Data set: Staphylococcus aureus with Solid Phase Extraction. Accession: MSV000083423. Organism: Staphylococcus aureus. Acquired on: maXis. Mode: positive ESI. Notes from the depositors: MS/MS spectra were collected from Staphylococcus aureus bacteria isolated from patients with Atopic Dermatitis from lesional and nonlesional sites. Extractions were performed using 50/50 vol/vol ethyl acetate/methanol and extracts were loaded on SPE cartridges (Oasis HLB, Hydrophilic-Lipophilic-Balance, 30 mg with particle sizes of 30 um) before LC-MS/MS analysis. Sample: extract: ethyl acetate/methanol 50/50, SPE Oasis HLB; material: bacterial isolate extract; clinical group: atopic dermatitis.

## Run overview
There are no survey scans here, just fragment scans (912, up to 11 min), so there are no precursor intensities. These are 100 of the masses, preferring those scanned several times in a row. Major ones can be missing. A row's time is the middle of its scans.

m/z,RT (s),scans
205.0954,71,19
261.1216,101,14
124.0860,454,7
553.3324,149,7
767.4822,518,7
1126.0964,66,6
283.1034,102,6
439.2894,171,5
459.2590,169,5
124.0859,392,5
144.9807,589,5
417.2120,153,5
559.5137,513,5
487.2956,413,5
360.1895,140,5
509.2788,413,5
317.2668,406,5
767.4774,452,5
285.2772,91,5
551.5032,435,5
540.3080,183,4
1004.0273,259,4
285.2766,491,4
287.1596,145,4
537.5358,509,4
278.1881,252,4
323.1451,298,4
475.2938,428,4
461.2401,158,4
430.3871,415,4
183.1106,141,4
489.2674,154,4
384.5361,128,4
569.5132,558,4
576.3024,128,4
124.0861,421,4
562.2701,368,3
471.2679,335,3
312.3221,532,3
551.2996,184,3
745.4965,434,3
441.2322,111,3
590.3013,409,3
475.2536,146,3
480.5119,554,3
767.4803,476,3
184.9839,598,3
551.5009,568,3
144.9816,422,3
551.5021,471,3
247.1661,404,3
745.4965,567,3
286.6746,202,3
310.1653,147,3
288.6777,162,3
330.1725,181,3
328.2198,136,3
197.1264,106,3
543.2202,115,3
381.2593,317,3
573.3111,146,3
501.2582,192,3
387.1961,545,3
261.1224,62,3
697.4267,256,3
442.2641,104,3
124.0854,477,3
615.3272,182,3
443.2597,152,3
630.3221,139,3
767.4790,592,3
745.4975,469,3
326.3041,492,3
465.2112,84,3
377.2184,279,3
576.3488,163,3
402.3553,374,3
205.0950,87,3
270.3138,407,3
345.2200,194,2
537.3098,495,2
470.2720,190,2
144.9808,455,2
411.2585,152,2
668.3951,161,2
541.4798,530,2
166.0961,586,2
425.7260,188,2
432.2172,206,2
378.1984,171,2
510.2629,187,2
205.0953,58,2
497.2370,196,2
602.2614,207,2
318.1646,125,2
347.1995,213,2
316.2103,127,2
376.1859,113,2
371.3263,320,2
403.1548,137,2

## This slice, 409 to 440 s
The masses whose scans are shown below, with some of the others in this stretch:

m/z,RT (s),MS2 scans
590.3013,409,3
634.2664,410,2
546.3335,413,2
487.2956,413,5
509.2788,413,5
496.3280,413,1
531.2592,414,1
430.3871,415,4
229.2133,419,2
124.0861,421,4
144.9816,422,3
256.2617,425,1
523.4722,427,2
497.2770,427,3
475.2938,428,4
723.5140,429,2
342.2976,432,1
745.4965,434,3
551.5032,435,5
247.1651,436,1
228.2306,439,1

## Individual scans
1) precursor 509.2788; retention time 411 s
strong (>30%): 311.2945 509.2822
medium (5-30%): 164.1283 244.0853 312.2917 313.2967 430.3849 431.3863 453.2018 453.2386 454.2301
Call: Tentative composition C29H43NaO4P+. Another ion of the same compound would help confirm this.

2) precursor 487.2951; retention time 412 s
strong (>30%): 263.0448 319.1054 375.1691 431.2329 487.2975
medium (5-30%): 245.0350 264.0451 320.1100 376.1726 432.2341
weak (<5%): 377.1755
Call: [M+H]+ of C29H43O4P; best candidate, uncertain: CC(C)(C)c1cc2c(c(C(C)(C)C)c1)OP(=O)(O)Oc1c(cc(C(C)(C)C)cc1C(C)(C)C)C2.
Peaks:
- 263.0448 C13H12O4P+
- 319.1054 C17H20O4P+
- 375.1691 C21H28O4P+
- 431.2329 C25H36O4P+
- 487.2975 precursor
Candidates for C29H43O4P [M+H]+, with the chance of each:
- CC(C)(C)c1cc2c(c(C(C)(C)C)c1)OP(=O)(O)Oc1c(cc(C(C)(C)C)cc1C(C)(C)C)C2 56%
- COP1(=O)Oc2c(cc(C(C)(C)C)cc2C(C)(C)C)-c2cc(C(C)(C)C)cc(C(C)(C)C)c2O1 3%
- CC(C)(C)c1cc(C(C)(C)C)c2cc1Cc1cc(c(C(C)(C)C)cc1C(C)(C)C)OP(=O)(O)O2 3%
- not listed 38%

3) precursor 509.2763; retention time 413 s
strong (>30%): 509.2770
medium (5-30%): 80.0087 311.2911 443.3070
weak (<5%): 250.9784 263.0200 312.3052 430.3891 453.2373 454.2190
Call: Elutes with scan 2, and the two masses fit one molecule, C29H43O4P, as [M+H]+ there and [M+Na]+ here. That would make the ion C29H43NaO4P+.

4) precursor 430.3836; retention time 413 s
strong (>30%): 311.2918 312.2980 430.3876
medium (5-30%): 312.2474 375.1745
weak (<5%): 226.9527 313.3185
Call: Tentatively bis(2-hydroxyethyl)-methyl-(2-octadecanoyloxyethyl)azanium, CCCCCCCCCCCCCCCCCC(=O)OCC[N+](C)(CCO)CCO or a related isomer (C25H52NO4, [M]+).
Peaks:
- 311.2918 C20H39O2+
- 430.3876 precursor

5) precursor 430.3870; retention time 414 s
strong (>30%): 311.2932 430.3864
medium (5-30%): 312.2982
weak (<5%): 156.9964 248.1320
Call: Tentative composition C25H52NO4+.
Peaks:
- 311.2932 C20H39O2+
- 430.3864 precursor
Candidates, with the chance of each:
- bis(2-hydroxyethyl)-methyl-(2-octadecanoyloxyethyl)azanium, CCCCCCCCCCCCCCCCCC(=O)OCC[N+](C)(CCO)CCO as [M]+ 23%
- 2-(2-prop-2-enoxyethoxy)ethyl octadecanoate, C=CCOCCOCCOC(=O)CCCCCCCCCCCCCCCCC as [M+NH4]+ 7%
- not listed 70%

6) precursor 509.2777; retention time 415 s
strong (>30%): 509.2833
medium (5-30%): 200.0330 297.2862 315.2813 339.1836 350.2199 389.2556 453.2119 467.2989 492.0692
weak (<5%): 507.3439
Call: Elutes with scan 2, and together they fit one molecule, C29H43O4P, as [M+H]+ there and [M+Na]+ here. The ion is then C29H43NaO4P+.

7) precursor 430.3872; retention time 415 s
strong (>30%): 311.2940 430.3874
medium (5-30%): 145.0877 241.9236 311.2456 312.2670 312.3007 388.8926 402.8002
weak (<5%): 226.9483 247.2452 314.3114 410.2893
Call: Tentative composition C25H52NO4+. A better scan would help confirm this.
Peaks:
- 311.2940 C20H39O2+
- 430.3874 precursor

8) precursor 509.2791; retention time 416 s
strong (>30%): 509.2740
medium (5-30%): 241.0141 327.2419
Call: Elutes with scan 2, and together they fit one molecule, C29H43O4P, as [M+H]+ there and [M+Na]+ here. [M+Na]+ of C29H43O4P; best candidate, uncertain: CC(C)(C)c1cc2c(c(C(C)(C)C)c1)OP(=O)(O)Oc1c(cc(C(C)(C)C)cc1C(C)(C)C)C2. Class: Organic phosphoric acids and derivatives. Another ion of the same compound would help confirm this.

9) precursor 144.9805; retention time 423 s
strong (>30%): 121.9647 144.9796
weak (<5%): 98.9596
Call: Likely iron adduct ion: FeC3H7NO2+. A better scan would help confirm this.

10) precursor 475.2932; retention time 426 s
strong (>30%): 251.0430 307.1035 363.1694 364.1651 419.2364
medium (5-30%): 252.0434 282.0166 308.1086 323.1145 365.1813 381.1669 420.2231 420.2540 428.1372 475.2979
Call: Ion C28H44O4P+, likely [M+H]+ of C28H43O4P; structure open. Class: Organic phosphoric acids and derivatives.
Peaks:
- 251.0430 C12H12O4P+
- 363.1694 C20H28O4P+
- 419.2364 C24H36O4P+
- 475.2979 precursor

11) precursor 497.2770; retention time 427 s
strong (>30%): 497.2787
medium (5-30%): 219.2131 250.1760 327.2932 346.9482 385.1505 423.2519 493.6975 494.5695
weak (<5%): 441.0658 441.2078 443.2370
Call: Appears at about the same time as scan 10, and together they fit one molecule, C28H43O4P, as [M+H]+ there and [M+Na]+ here. So this ion is probably C28H43NaO4P+.

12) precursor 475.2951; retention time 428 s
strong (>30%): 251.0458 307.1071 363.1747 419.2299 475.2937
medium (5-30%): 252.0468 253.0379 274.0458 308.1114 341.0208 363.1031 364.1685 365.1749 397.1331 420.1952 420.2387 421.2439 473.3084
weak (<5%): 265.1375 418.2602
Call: [M+H]+ of C28H43O4P; best candidate, uncertain: bis(2,4-ditert-butylphenyl) hydrogen phosphate, CC(C)(C)c1ccc(OP(=O)(O)Oc2ccc(C(C)(C)C)cc2C(C)(C)C)c(C(C)(C)C)c1.
Peaks:
- 307.1071 C16H20O4P+
- 363.1747 C20H28O4P+
- 419.2299 C24H36O4P+
- 475.2937 precursor
Candidates for C28H43O4P [M+H]+, with the chance of each:
- bis(2,4-ditert-butylphenyl) hydrogen phosphate, CC(C)(C)c1ccc(OP(=O)(O)Oc2ccc(C(C)(C)C)cc2C(C)(C)C)c(C(C)(C)C)c1 56%
- not listed 44%

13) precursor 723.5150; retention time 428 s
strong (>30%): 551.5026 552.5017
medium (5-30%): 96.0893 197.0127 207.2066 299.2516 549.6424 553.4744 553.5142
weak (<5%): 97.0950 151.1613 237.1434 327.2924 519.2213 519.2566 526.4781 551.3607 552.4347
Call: Tentative composition C38H76O10P+.
Peaks:
- 551.5026 C35H67O4+

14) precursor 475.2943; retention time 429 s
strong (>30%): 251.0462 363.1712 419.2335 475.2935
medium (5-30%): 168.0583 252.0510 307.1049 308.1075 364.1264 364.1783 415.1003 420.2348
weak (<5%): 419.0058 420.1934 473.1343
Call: [M+H]+ of C28H43O4P; best candidate, uncertain: bis(2,4-ditert-butylphenyl) hydrogen phosphate, CC(C)(C)c1ccc(OP(=O)(O)Oc2ccc(C(C)(C)C)cc2C(C)(C)C)c(C(C)(C)C)c1.
Peaks:
- 307.1049 C16H20O4P+
- 363.1712 C20H28O4P+
- 419.2335 C24H36O4P+
- 475.2935 precursor
Candidates for C28H43O4P [M+H]+, with the chance of each:
- bis(2,4-ditert-butylphenyl) hydrogen phosphate, CC(C)(C)c1ccc(OP(=O)(O)Oc2ccc(C(C)(C)C)cc2C(C)(C)C)c(C(C)(C)C)c1 56%
- not listed 44%

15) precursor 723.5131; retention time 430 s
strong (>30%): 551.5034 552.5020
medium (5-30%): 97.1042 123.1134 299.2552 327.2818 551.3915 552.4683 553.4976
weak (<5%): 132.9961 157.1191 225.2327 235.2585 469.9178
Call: Tentative composition C38H76O10P+.
Peaks:
- 299.2552 C18H35O3+
- 551.5034 C35H67O4+

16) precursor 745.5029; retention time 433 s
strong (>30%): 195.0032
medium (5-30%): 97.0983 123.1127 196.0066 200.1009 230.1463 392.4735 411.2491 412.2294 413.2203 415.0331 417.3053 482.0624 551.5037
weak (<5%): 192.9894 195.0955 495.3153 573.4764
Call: Tentative composition C38H75NaO10P+.
Peaks:
- 411.2491 C19H40O7P+
- 417.3053 C21H47NaO4P+

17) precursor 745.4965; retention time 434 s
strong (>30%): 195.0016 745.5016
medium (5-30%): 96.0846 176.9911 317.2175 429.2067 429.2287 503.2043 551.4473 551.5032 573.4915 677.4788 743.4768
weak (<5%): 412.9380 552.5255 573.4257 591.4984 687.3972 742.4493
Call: Tentative composition C38H75NaO10P+.
Peaks:
- 176.9911 C3H7NaO5P+
- 195.0016 C3H9NaO6P+
- 317.2175 C15H35NaO3P+
- 573.4915 C37H65O4+
- 745.5016 precursor

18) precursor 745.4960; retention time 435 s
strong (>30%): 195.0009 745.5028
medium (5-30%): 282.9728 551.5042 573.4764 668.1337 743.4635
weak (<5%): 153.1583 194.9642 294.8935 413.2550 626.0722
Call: Ion C38H75NaO10P+, likely [M+Na]+ of C38H75O10P; structure open.
Peaks:
- 194.9642 C2H5NaO7P+
- 413.2550 C22H37O7+
- 745.5028 precursor

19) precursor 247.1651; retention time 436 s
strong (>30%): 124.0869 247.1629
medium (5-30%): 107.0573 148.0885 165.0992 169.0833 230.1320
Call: The ion is C12H19N6+. A better scan would help confirm this.
Peaks:
- 124.0869 C6H10N3+
- 247.1629 precursor

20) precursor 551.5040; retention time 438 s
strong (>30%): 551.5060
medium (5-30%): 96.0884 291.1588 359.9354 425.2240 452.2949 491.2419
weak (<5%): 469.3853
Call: Tentative composition C36H63N4+.

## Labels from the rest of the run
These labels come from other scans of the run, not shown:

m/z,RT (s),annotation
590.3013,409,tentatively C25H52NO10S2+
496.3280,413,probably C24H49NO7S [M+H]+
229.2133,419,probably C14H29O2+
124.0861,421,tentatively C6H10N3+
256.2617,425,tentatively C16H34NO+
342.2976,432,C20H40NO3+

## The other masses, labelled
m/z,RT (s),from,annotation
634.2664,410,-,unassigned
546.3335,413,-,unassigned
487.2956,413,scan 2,"tentatively CC(C)(C)c1cc2c(c(C(C)(C)C)c1)OP(=O)(O)Oc1c(cc(C(C)(C)C)cc1C(C)(C)C)C2, C29H43O4P [M+H]+, usually a lab contaminant"
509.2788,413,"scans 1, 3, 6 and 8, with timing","probably [M+Na]+ of the molecule that gives 487.2956 (C29H43O4P), usually a lab contaminant"
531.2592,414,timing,"probably [M+2Na-H]+ of the molecule that gives 487.2956 (C29H43O4P), usually a lab contaminant"
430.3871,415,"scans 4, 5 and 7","tentatively bis(2-hydroxyethyl)-methyl-(2-octadecanoyloxyethyl)azanium or an isomer, C25H52NO4 [M]+, usually a lab contaminant"
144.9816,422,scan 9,probably an iron adduct ion
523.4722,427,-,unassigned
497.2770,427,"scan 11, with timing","probably [M+Na]+ of the molecule that gives 475.2938 (C28H43O4P), usually a lab contaminant"
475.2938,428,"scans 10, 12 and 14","tentatively bis(2,4-ditert-butylphenyl) hydrogen phosphate, C28H43O4P [M+H]+, usually a lab contaminant"
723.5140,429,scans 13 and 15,tentatively C38H76O10P+
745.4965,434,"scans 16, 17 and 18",probably C38H75O10P [M+Na]+
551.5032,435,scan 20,tentatively C36H63N4+
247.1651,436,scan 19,probably C12H19N6+
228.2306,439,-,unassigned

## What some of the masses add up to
- At 413 s, 3 masses probably come from one molecule, tentatively CC(C)(C)c1cc2c(c(C(C)(C)C)c1)OP(=O)(O)Oc1c(cc(C(C)(C)C)cc1C(C)(C)C)C2 (C29H43O4P), usually a lab contaminant: 487.2956 [M+H]+, 509.2788 [M+Na]+ and 531.2592 [M+2Na-H]+.
- At 428 s, 2 masses probably come from one molecule, tentatively bis(2,4-ditert-butylphenyl) hydrogen phosphate (C28H43O4P), usually a lab contaminant: 475.2938 [M+H]+ and 497.2770 [M+Na]+.